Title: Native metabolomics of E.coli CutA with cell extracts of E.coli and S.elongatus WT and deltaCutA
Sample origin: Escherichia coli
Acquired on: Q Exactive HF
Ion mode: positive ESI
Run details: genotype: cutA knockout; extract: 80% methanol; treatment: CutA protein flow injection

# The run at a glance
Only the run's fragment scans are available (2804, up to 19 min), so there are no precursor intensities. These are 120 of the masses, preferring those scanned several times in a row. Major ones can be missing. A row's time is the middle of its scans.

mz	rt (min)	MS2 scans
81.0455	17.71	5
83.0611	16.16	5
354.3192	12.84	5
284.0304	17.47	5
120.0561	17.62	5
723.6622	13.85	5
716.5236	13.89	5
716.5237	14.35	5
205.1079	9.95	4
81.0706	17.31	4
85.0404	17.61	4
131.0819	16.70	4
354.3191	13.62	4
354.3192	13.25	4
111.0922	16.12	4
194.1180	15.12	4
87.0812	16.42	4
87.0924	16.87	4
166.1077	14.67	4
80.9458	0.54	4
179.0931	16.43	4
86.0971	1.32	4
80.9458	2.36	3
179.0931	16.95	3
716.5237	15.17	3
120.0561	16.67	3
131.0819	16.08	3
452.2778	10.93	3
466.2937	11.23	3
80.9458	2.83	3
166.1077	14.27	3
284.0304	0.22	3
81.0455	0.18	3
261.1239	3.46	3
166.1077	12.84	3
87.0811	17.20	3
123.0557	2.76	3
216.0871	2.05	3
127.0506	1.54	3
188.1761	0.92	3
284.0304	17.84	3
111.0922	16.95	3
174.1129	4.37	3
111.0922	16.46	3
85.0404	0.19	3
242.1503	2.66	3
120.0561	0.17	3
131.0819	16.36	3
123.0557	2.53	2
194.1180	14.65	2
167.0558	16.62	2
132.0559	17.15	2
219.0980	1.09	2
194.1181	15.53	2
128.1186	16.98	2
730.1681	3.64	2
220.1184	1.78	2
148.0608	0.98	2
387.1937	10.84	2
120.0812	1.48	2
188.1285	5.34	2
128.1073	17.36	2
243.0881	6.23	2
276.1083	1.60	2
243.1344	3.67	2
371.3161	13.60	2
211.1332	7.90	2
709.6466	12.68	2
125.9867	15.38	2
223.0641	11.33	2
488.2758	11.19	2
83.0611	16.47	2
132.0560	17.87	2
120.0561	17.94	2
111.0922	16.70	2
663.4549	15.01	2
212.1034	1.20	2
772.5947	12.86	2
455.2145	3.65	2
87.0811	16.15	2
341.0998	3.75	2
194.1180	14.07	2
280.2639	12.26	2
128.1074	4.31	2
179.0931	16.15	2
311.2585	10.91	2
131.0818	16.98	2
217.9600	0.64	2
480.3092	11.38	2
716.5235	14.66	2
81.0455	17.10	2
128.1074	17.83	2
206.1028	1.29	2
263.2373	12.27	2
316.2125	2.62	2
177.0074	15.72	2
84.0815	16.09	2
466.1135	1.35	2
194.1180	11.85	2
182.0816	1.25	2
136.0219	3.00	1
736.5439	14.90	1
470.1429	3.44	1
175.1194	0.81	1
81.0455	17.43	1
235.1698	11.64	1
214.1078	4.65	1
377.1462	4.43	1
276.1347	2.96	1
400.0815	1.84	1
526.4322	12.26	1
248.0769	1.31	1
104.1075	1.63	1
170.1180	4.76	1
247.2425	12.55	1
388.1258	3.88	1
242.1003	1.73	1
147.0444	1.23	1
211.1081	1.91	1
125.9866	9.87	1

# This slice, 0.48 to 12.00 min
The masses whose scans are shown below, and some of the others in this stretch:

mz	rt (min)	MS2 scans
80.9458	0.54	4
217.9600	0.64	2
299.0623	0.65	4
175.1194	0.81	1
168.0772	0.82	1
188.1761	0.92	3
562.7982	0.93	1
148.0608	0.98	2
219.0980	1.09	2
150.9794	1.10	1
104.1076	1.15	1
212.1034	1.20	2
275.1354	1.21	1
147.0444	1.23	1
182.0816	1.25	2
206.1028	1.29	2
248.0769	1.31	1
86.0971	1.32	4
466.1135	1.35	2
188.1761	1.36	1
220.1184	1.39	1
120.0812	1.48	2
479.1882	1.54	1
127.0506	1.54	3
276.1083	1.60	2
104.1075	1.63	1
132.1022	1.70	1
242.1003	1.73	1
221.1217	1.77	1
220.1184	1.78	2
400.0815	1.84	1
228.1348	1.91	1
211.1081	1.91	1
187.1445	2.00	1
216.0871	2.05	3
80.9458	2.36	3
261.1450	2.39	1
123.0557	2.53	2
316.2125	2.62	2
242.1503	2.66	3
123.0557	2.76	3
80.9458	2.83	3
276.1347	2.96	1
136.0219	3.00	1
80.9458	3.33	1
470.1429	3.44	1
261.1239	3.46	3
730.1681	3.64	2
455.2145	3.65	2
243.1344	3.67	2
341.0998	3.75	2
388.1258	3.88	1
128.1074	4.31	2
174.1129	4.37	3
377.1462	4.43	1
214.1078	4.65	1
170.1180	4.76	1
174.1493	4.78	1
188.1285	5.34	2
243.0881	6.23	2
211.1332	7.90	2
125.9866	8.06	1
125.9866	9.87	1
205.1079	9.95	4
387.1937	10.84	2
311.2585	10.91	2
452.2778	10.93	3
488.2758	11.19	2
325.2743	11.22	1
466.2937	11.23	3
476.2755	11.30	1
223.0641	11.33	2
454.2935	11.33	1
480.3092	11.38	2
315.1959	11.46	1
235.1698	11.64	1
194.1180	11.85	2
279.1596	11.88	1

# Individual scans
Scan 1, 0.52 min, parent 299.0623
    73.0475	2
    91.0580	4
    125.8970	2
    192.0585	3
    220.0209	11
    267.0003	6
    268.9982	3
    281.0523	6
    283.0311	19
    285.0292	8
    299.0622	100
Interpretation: Likely metal adduct ion. (p = 0.52)

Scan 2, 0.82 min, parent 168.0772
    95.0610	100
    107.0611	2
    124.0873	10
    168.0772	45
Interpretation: [M+H]+ of C7H9N3O2, probably Spinacine, O=C(O)C1Cc2[nH]cnc2CN1. (p = 0.86). Likely class: Carboxylic acids and derivatives.
Chance of each structure for C7H9N3O2 [M+H]+: 86% Spinacine, O=C(O)C1Cc2[nH]cnc2CN1 | 14% none of these
Peaks: 95.0610 C5H7N2+ (loss of C2H3NO2) | 124.0873 C6H10N3+ (loss of CO2) | 168.0772 precursor

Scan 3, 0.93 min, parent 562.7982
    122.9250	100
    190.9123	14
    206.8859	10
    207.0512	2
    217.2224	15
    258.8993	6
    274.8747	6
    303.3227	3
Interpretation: Likely inorganic or metal-containing ion. (p = 0.80)

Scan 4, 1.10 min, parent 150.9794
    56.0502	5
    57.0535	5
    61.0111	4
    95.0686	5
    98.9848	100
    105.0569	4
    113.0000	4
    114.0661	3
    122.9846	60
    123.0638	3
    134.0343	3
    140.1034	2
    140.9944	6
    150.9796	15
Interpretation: Composition C3H4O5P+; not identified further.

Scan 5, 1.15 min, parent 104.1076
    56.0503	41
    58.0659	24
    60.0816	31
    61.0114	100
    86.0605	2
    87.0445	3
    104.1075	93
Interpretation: Composition C5H14NO+; not identified further.

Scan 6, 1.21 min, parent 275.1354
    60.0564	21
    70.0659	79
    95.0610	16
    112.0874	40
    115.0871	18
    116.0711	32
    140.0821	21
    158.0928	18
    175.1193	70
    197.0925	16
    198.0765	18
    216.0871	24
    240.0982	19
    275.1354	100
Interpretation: Tentatively 5-carbamimidamido-2-(3-carboxypropanoylamino)pentanoic acid, NC(N)=NCCCC(NC(=O)CCC(=O)O)C(=O)O or a related isomer (C10H18N4O5, [M+H]+). (p = 0.54). Likely class: Carboxylic acids and derivatives.
Chance of each structure for C10H18N4O5 [M+H]+: 12% 5-carbamimidamido-2-(3-carboxypropanoylamino)pentanoic acid, NC(N)=NCCCC(NC(=O)CCC(=O)O)C(=O)O | 88% none of these
Peaks: 70.0659 C4H8N+ | 95.0610 C5H7N2+ | 112.0874 C5H10N3+ | 115.0871 C5H11N2O+ | 116.0711 C5H10NO2+ | 140.0821 C6H10N3O+ | 158.0928 C6H12N3O2+ | 175.1193 C6H15N4O2+ | 197.0925 C9H13N2O3+ (loss of CH6N2O2) | 198.0765 C9H12NO4+ (loss of CH7N3O) | 216.0871 C9H14NO5+ (loss of CH5N3) | 240.0982 C10H14N3O4+ (loss of H2O + NH3) | 275.1354 precursor

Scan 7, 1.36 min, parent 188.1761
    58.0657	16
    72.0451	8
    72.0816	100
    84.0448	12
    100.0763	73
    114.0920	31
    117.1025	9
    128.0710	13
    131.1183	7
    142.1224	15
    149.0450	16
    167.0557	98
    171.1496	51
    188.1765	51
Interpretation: C9H22N3O+; most likely C9H21N3O as [M+H]+. No structure assigned. (p = 1.00). Likely class: Carboximidic acids and derivatives.
Chance of each structure for C9H21N3O [M+H]+: 21% N1-Acetylspermidine, CC(=O)NCCCNCCCCN | 8% N8-Acetylspermidine, CC(=O)NCCCCNCCCN | 4% 5-amino-N-(4-aminobutyl)pentanamide, NCCCCNC(=O)CCCCN | 67% none of these
Peaks: 58.0657 C3H8N+ | 72.0451 C3H6NO+ | 72.0816 C4H10N+ | 84.0448 C4H6NO+ | 100.0763 C5H10NO+ (loss of C4H12N2) | 114.0920 C6H12NO+ (loss of C3H10N2) | 117.1025 C5H13N2O+ (loss of C4H9N) | 131.1183 C6H15N2O+ (loss of C3H7N) | 142.1224 C8H16NO+ (loss of CH6N2) | 171.1496 C9H19N2O+ (loss of NH3) | 188.1765 precursor

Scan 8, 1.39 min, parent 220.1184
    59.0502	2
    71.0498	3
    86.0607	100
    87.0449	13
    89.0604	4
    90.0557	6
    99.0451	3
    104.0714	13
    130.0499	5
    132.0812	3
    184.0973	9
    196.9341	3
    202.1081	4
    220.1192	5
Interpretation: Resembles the [M+H]+ spectrum of Hopantenic acid (CC(C)(CO)C(O)C(=O)NCCCC(=O)O, m/z 234.1336); the precursor differs by -CH2. That gives C9H17NO5 ([M+H]+). Most simply one CH2 fewer (demethylated form or lower homolog), position undetermined. The formula is firmer than the structure.
Peaks: 59.0502 C3H7O+ | 71.0498 C4H7O+ | 86.0607 C4H8NO+ | 87.0449 C4H7O2+ | 89.0604 C4H9O2+ | 90.0557 C3H8NO2+ | 99.0451 C5H7O2+ | 104.0714 C4H10NO2+ | 130.0499 C5H8NO3+ (loss of C4H10O2) | 184.0973 C9H14NO3+ (loss of 2 H2O) | 202.1081 C9H16NO4+ (loss of H2O) | 220.1192 precursor

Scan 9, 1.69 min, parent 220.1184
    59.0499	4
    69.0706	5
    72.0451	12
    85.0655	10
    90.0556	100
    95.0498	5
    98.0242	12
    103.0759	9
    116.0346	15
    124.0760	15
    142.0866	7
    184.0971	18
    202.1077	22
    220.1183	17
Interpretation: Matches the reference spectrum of pantothenic acid. Formula C9H17NO5, ion [M+H]+, structure CC(C)(CO)C(O)C(=O)NCCC(=O)O. (Organic oxygen compounds / Organooxygen compounds).
Peaks: 59.0499 C3H7O+ | 69.0706 C5H9+ | 72.0451 C3H6NO+ | 85.0655 C5H9O+ | 90.0556 C3H8NO2+ | 95.0498 C6H7O+ | 98.0242 C4H4NO2+ | 103.0759 C5H11O2+ (piece *C(O)C(C)(C)CO) | 116.0346 C4H6NO3+ (piece *C(=O)NCCC(=O)O) | 124.0760 C7H10NO+ | 142.0866 C7H12NO2+ (loss of C2H6O3) | 184.0971 C9H14NO3+ (loss of 2 H2O) | 202.1077 C9H16NO4+ (loss of H2O) | 220.1183 precursor

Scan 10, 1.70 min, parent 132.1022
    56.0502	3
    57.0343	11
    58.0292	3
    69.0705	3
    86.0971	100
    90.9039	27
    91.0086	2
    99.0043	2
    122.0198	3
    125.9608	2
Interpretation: [M+H]+ of C6H13NO2; probably Leucine, CC(C)CC(N)C(=O)O or a near isomer. (p = 0.80). Likely class: Carboxylic acids and derivatives.
Peaks: 57.0343 C3H5O+ (loss of C3H9NO) | 86.0971 C5H12N+ (loss of CH2O2)

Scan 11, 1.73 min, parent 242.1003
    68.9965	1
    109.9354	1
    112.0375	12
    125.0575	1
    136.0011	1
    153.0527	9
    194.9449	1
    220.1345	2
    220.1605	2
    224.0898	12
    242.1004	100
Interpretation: Appears at about the same time as scan 9, and the two masses fit one molecule, C9H17NO5, as [M+H]+ there and [M+Na]+ here. [M+Na]+ of C9H17NO5, probably pantothenic acid, CC(C)(CO)C(O)C(=O)NCCC(=O)O. (p = 0.83).
Chance of each structure for C9H17NO5 [M+Na]+: 83% pantothenic acid, CC(C)(CO)C(O)C(=O)NCCC(=O)O | 17% none of these
Peaks: 68.9965 C3HO2+ | 112.0375 C3H7NNaO2+ | 125.0575 C5H10NaO2+ | 153.0527 C6H10NaO3+ (loss of C3H7NO2) | 224.0898 C9H15NNaO4+ (loss of H2O) | 242.1004 precursor

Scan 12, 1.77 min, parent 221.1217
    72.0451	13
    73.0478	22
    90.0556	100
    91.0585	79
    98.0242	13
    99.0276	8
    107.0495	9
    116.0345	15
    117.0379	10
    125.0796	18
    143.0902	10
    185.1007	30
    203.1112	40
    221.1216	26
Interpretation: Composition C9H18NO5+; not identified further. What was isolated is the M+1 isotope of that ion.

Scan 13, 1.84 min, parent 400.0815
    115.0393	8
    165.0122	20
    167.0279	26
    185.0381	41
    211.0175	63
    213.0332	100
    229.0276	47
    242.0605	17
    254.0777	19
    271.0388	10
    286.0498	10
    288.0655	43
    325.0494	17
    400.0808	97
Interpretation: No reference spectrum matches. Formula candidates: C15H18N3O8S+ 0.68. Top candidate: [M+H]+ of C15H17N3O8S. Under C15H18N3O8S+: peaks explained: 325.0494 C13H13N2O6S+, 288.0655 C10H14N3O5S+, 286.0498 C10H12N3O5S+, 271.0388 C10H11N2O5S+, 254.0777 C10H12N3O5+, 242.0605 C9H12N3O3S+, 229.0276 C8H9N2O4S+, 213.0332 C8H9N2O3S+, 211.0175 C8H7N2O3S+, 185.0381 C7H9N2O2S+, 167.0279 C7H7N2OS+, 165.0122 C7H5N2OS+, 115.0393 C5H7O3+. Losses from the precursor: C2H5NO2 to 325.0494.

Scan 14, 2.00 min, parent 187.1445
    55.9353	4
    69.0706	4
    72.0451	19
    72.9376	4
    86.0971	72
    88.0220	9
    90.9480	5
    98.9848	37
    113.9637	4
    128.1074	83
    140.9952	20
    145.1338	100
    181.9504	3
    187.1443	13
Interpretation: [M+H]+ of C9H18N2O2; best candidate, uncertain: N-(5-acetamidopentyl)acetamide, CC(=O)NCCCCCNC(C)=O. (p = 0.54). Likely class: Carboxylic acids and derivatives.
Chance of each structure for C9H18N2O2 [M+H]+: 54% N-(5-acetamidopentyl)acetamide, CC(=O)NCCCCCNC(C)=O | 46% none of these
Peaks: 69.0706 C5H9+ | 72.0451 C3H6NO+ | 86.0971 C5H12N+ | 128.1074 C7H14NO+ (loss of C2H5NO) | 145.1338 C7H17N2O+ (loss of C2H2O) | 187.1443 precursor

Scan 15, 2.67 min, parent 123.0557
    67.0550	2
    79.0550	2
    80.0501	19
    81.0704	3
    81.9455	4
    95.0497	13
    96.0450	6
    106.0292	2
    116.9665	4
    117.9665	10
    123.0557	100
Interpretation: [M+H]+ of C6H6N2O, probably Nicotinamide, NC(=O)c1cccnc1.

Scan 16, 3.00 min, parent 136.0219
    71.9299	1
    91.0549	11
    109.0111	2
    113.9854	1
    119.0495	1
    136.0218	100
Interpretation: Tentative composition C7H6NS+.

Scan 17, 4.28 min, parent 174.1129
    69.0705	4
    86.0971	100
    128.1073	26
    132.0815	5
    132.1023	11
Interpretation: Tentatively N-acetyl-l-leucine, CC(=O)NC(CC(C)C)C(=O)O or a related isomer (C8H15NO3, [M+H]+). (p = 0.63). Likely class: Carboxylic acids and derivatives.
Peaks: 86.0971 C5H12N+ (loss of C3H4O3) | 128.1073 C7H14NO+ (loss of CH2O2) | 132.1023 C6H14NO2+ (loss of C2H2O)

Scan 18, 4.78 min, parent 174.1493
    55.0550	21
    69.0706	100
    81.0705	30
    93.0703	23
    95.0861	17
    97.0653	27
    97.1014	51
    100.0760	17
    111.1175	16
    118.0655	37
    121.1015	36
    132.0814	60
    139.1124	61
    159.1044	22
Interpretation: C9H20NO2+; most likely C9H16O2 as [M+NH4]+. No structure assigned. (p = 0.84).
Chance of each structure for C9H16O2 [M+NH4]+: 10% Hept-trans-2-en-1-yl acetate, CCCCC=CCOC(C)=O | 90% none of these
Peaks: 55.0550 C4H7+ | 69.0706 C5H9+ | 81.0705 C6H9+ | 93.0703 C7H9+ | 95.0861 C7H11+ | 97.0653 C6H9O+ | 97.1014 C7H13+ (loss of C2H7NO2) | 111.1175 C8H15+ (loss of CH5NO2) | 121.1015 C9H13+ (loss of 2 H2O + NH3) | 139.1124 C9H15O+ (loss of H2O + NH3)

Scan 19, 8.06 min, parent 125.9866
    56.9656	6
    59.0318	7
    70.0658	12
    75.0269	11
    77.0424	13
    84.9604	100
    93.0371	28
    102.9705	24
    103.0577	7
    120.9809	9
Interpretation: Likely inorganic or metal-containing ion. (p = 0.80)

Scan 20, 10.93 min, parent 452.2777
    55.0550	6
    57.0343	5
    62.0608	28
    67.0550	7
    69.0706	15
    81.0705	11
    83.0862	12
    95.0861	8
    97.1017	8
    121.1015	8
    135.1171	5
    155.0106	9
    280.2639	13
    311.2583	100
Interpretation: LPE 16:1, C21H42NO7P, [M+H]+; lysophosphatidylethanolamine by its class-specific fragments.
Peaks: 55.0550 C4H7+ | 57.0343 C3H5O+ | 62.0608 C2H8NO+ | 67.0550 C5H7+ | 69.0706 C5H9+ | 81.0705 C6H9+ | 83.0862 C6H11+ | 95.0861 C7H11+ | 97.1017 C7H13+ | 121.1015 C9H13+ | 135.1171 C10H15+ | 155.0106 C3H8O5P+ | 280.2639 C18H34NO+ | 311.2583 C19H35O3+

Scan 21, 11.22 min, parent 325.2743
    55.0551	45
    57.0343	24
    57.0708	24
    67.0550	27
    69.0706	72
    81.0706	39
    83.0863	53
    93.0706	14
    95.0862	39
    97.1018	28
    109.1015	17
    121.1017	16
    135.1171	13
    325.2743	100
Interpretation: Composition C20H37O3+; not identified further. (p = 1.00). Likely class: Glycerolipids. May be an in-source fragment.
Peaks: 55.0551 C4H7+ | 57.0343 C3H5O+ | 57.0708 C4H9+ | 67.0550 C5H7+ | 69.0706 C5H9+ | 81.0706 C6H9+ | 83.0863 C6H11+ | 93.0706 C7H9+ | 95.0862 C7H11+ | 97.1018 C7H13+ | 109.1015 C8H13+ | 121.1017 C9H13+ | 135.1171 C10H15+ | 325.2743 precursor

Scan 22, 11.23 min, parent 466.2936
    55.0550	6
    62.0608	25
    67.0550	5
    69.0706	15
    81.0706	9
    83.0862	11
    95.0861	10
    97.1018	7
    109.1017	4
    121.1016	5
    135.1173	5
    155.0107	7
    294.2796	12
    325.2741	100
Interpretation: Lipid: LPE 17:1 (C22H44NO7P, [M+H]+).
Peaks: 55.0550 C4H7+ | 62.0608 C2H8NO+ | 67.0550 C5H7+ | 69.0706 C5H9+ | 81.0706 C6H9+ | 83.0862 C6H11+ | 95.0861 C7H11+ | 97.1018 C7H13+ | 109.1017 C8H13+ | 121.1016 C9H13+ | 135.1173 C10H15+ | 155.0107 C3H8O5P+ | 294.2796 C19H36NO+ | 325.2741 C20H37O3+

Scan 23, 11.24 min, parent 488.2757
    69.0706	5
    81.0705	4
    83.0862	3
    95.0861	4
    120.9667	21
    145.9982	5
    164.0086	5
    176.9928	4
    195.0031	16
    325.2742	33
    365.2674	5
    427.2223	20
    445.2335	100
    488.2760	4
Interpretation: Elutes with scan 22, and together they fit one molecule, C22H44NO7P, as [M+H]+ there and [M+Na]+ here. The ion is then C22H44NNaO7P+.
Peaks: 69.0706 C5H9+ | 145.9982 C2H6NNaO3P+ | 164.0086 C2H8NNaO4P+ | 195.0031 C3H9NaO6P+ | 325.2742 C20H37O3+ | 365.2674 C20H38NaO4+ | 427.2223 C20H37NaO6P+ (loss of C2H7NO) | 445.2335 C20H39NaO7P+ (loss of C2H5N) | 488.2760 precursor

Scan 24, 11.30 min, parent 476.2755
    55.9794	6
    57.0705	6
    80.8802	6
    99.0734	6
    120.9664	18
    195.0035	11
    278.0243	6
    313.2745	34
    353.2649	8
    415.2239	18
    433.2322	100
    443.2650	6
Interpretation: [M+Na]+ of LPE 16:0, C21H44NO7P; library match, given at the level the spectrum supports. The spectrum gives chain length, not branching or attachment site. (lysophosphatidylethanolamine).
Peaks: 195.0035 C3H9NaO6P+ | 313.2745 C19H37O3+ | 415.2239 C19H37NaO6P+ (loss of C2H7NO)

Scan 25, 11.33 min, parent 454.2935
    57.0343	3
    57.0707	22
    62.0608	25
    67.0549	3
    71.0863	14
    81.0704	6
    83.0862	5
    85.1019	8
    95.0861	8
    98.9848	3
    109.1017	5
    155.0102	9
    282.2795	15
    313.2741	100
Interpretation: Elutes with scan 24, and the two masses fit one molecule, C21H44NO7P, as [M+Na]+ there and [M+H]+ here. Fragments are those of a lysophosphatidylethanolamine. Mass fits LPE 16:0, C21H44NO7P, as [M+H]+.
Peaks: 57.0707 C4H9+ | 62.0608 C2H8NO+ | 71.0863 C5H11+ | 81.0704 C6H9+ | 83.0862 C6H11+ | 85.1019 C6H13+ | 95.0861 C7H11+ | 109.1017 C8H13+ | 155.0102 C3H8O5P+ | 282.2795 C18H36NO+ | 313.2741 C19H37O3+

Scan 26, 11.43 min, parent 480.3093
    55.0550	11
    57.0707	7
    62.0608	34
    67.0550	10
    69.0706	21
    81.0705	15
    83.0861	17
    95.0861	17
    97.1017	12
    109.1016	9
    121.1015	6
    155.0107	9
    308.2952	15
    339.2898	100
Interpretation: [M+H]+ of LPE 18:1, C23H46NO7P (rule-based lipid annotation).
Peaks: 55.0550 C4H7+ | 57.0707 C4H9+ | 62.0608 C2H8NO+ | 67.0550 C5H7+ | 69.0706 C5H9+ | 81.0705 C6H9+ | 83.0861 C6H11+ | 95.0861 C7H11+ | 97.1017 C7H13+ | 109.1016 C8H13+ | 121.1015 C9H13+ | 155.0107 C3H8O5P+ | 308.2952 C20H38NO+ | 339.2898 C21H39O3+

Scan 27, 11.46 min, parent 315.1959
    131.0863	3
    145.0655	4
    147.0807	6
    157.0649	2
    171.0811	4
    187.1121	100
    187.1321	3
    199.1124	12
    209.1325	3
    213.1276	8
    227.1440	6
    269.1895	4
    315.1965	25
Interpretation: 1,4a-dimethyl-9-oxo-7-propan-2-yl-3,4,10,10a-tetrahydro-2H-phenanthrene-1-carboxylic acid, C20H26O3, [M+H]+, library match (level 2). SMILES C12(C)CCCC(C)(C(=O)O)C1CC(=O)c1cc(C(C)C)ccc12. (Lipids and lipid-like molecules > Prenol lipids).
Peaks: 131.0863 C10H11+ | 145.0655 C10H9O+ | 147.0807 C10H11O+ | 171.0811 C12H11O+ | 187.1121 C13H15O+ | 199.1124 C14H15O+ | 209.1325 C16H17+ | 213.1276 C15H17O+ | 227.1440 C16H19O+ (loss of C4H8O2) | 315.1965 precursor

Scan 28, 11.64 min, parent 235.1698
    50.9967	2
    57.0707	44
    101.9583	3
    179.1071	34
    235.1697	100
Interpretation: C15H23O2+; most likely C15H22O2 as [M+H]+. No structure assigned. (p = 0.90).
Chance of each structure for C15H22O2 [M+H]+: 44% 3,5-Ditert-butyl-4-hydroxybenzaldehyde, CC(C)(C)c1cc(C=O)cc(C(C)(C)C)c1O | 8% 3,5-Di-tert-butylsalicylaldehyde, CC(C)(C)c1cc(C=O)c(O)c(C(C)(C)C)c1 | 4% 2-methylpropyl 4-tert-butylbenzoate, CC(C)COC(=O)c1ccc(C(C)(C)C)cc1 | 44% none of these
Peaks: 57.0707 C4H9+ | 179.1071 C11H15O2+ (loss of C4H8) | 235.1697 precursor

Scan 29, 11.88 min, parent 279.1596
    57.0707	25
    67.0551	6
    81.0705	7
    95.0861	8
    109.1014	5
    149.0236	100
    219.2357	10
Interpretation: Level 3: C16H22O4 | [M+H]+ | Dibutyl phthalate or isomer | CCCCOC(=O)c1ccccc1C(=O)OCCCC. Belongs to Benzene and substituted derivatives.
Peaks: 57.0707 C4H9+ | 67.0551 C5H7+ | 81.0705 C6H9+ | 95.0861 C7H11+ | 109.1014 C8H13+ | 149.0236 C8H5O3+

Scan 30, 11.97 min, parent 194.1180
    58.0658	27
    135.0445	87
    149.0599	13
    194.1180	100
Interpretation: C11H16NO2+; most likely C11H15NO2 as [M+H]+. No structure assigned. (p = 0.96).
Chance of each structure for C11H15NO2 [M+H]+: 6% 1,3-Benzodioxolylbutanamine, CCC(N)Cc1ccc2c(c1)OCO2 | 3% 3-[[ethyl(methyl)amino]methyl]benzoic acid, CCN(C)Cc1cccc(C(=O)O)c1 | 3% CNC(C)Cc1cccc(C(=O)O)c1 (in silico) | 88% none of these
Peaks: 58.0658 C3H8N+ | 135.0445 C8H7O2+ (loss of C3H9N) | 149.0599 C9H9O2+ (loss of C2H7N) | 194.1180 precursor

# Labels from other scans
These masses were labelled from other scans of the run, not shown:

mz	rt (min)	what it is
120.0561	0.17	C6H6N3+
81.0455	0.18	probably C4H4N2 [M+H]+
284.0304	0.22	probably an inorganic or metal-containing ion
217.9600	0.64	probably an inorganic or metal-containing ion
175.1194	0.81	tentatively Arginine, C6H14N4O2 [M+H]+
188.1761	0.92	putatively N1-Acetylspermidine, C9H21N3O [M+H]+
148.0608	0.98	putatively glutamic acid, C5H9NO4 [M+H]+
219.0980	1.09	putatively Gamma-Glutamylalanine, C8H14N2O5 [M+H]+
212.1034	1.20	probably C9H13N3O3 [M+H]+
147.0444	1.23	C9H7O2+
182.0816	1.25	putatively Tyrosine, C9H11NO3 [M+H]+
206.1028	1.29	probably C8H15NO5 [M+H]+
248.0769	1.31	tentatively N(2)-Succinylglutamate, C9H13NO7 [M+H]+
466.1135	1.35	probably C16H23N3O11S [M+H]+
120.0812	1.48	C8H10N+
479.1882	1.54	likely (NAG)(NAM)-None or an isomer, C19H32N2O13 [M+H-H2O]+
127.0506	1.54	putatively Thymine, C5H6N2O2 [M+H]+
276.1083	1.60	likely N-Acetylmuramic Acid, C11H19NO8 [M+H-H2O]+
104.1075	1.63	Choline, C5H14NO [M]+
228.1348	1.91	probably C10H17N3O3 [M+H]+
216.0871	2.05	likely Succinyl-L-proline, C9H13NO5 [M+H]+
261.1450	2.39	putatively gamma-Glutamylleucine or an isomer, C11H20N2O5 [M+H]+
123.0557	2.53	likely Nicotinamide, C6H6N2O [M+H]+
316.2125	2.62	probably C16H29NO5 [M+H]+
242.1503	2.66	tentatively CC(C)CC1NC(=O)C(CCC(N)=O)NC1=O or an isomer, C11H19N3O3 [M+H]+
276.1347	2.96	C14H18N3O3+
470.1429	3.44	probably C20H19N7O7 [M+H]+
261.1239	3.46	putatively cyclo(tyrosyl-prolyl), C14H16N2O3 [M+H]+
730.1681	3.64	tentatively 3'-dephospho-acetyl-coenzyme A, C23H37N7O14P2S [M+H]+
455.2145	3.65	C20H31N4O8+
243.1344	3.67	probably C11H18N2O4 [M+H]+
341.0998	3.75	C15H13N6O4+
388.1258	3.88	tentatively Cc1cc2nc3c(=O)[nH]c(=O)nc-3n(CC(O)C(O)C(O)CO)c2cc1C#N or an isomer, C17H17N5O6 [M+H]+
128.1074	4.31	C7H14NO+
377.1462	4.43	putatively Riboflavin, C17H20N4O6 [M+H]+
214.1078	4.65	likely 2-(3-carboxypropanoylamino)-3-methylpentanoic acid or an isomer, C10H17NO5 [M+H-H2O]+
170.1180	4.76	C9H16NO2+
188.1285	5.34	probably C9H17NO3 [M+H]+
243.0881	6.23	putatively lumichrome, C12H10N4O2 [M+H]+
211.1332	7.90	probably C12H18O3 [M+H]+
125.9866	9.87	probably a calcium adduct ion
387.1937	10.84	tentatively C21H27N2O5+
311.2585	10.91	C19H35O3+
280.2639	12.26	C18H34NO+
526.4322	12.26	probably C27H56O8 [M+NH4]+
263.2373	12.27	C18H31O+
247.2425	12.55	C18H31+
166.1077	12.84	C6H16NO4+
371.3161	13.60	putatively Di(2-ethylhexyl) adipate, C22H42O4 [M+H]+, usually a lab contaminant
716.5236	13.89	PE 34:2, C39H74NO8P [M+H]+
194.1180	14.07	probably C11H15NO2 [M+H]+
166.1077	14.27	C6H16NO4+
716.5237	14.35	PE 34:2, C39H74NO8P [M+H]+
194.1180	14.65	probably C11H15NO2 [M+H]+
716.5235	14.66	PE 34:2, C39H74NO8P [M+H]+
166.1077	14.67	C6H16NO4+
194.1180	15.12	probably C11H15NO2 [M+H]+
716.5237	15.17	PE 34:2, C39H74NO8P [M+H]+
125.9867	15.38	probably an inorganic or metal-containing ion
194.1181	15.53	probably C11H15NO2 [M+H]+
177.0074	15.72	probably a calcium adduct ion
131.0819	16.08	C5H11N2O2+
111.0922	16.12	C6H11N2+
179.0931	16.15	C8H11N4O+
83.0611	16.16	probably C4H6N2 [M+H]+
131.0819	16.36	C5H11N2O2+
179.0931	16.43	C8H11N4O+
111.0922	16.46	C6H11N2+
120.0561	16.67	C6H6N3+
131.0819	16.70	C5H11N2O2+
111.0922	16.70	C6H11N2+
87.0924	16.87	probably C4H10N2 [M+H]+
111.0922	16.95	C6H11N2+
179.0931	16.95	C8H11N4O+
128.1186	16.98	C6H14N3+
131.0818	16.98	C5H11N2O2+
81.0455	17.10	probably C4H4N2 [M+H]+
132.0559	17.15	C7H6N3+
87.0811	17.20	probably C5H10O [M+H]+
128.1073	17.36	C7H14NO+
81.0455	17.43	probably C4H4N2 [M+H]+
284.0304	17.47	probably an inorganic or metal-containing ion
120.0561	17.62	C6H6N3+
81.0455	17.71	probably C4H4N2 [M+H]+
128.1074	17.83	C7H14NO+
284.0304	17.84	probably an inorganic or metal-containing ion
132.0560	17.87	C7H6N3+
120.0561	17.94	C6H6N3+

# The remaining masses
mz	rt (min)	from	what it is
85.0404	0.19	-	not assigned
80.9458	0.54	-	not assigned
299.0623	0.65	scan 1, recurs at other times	probably a metal adduct ion (perhaps background, or a peak's tail)
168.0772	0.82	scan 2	likely Spinacine, C7H9N3O2 [M+H]+
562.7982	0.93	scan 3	probably an inorganic or metal-containing ion
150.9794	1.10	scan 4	probably C3H4O5P+
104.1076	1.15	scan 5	probably C5H14NO+
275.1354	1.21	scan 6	tentatively 5-carbamimidamido-2-(3-carboxypropanoylamino)pentanoic acid or an isomer, C10H18N4O5 [M+H]+
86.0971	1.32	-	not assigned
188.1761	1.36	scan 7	probably C9H21N3O [M+H]+
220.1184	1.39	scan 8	probably C9H17NO5 [M+H]+
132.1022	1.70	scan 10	likely Leucine or an isomer, C6H13NO2 [M+H]+
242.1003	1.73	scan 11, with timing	probably [M+Na]+ of the molecule that gives 220.1184 (putatively pantothenic acid)
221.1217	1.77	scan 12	perhaps an isotope peak of C9H18NO5+
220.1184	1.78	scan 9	putatively pantothenic acid, C9H17NO5 [M+H]+
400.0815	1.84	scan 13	not assigned
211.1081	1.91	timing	probably [M+H-NH3]+ of the molecule that gives 228.1348 (C10H17N3O3)
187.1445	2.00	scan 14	tentatively N-(5-acetamidopentyl)acetamide, C9H18N2O2 [M+H]+
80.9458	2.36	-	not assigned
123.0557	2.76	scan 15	likely Nicotinamide, C6H6N2O [M+H]+
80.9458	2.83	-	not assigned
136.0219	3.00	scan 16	tentatively C7H6NS+
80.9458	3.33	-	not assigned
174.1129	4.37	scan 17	tentatively N-acetyl-l-leucine or an isomer, C8H15NO3 [M+H]+
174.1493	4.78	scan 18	probably C9H16O2 [M+NH4]+
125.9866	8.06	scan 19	probably an inorganic or metal-containing ion
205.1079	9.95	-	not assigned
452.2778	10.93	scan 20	LPE 16:1, C21H42NO7P [M+H]+
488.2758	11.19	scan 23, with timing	probably [M+Na]+ of the molecule that gives 466.2937 (LPE 17:1)
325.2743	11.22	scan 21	C20H37O3+
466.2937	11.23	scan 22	LPE 17:1, C22H44NO7P [M+H]+
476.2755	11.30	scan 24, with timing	probably [M+Na]+ of the molecule that gives 454.2935 (LPE 16:0)
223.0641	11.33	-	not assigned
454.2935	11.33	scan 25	LPE 16:0, C21H44NO7P [M+H]+
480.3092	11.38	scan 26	LPE 18:1, C23H46NO7P [M+H]+
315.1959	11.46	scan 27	putatively 1,4a-dimethyl-9-oxo-7-propan-2-yl-3,4,10,10a-tetrahydro-2H-phenanthrene-1-carboxylic acid, C20H26O3 [M+H]+
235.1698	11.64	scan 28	probably C15H22O2 [M+H]+
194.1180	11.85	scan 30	probably C11H15NO2 [M+H]+
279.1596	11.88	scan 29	tentatively Dibutyl phthalate or an isomer, C16H22O4 [M+H]+, usually a lab contaminant
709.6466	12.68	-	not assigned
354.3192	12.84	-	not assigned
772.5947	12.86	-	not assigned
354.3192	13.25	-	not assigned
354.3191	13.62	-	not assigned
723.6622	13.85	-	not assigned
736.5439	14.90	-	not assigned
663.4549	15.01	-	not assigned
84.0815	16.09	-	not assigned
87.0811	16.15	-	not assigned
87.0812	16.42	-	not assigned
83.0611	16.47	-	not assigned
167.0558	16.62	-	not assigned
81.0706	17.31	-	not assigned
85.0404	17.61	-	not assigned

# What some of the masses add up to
- At 1.78 min, 2 masses probably come from one molecule, putatively pantothenic acid (C9H17NO5): 220.1184 [M+H]+ and 242.1003 [M+Na]+.
- At 1.91 min, 2 masses probably come from one molecule, C10H17N3O3: 228.1348 [M+H]+ and 211.1081 [M+H-NH3]+.
- At 11.23 min, 2 masses probably come from one molecule, LPE 17:1 (C22H44NO7P): 466.2937 [M+H]+ and 488.2758 [M+Na]+.
- At 11.33 min, 2 masses probably come from one molecule, LPE 16:0 (C21H44NO7P): 454.2935 [M+H]+ and 476.2755 [M+Na]+.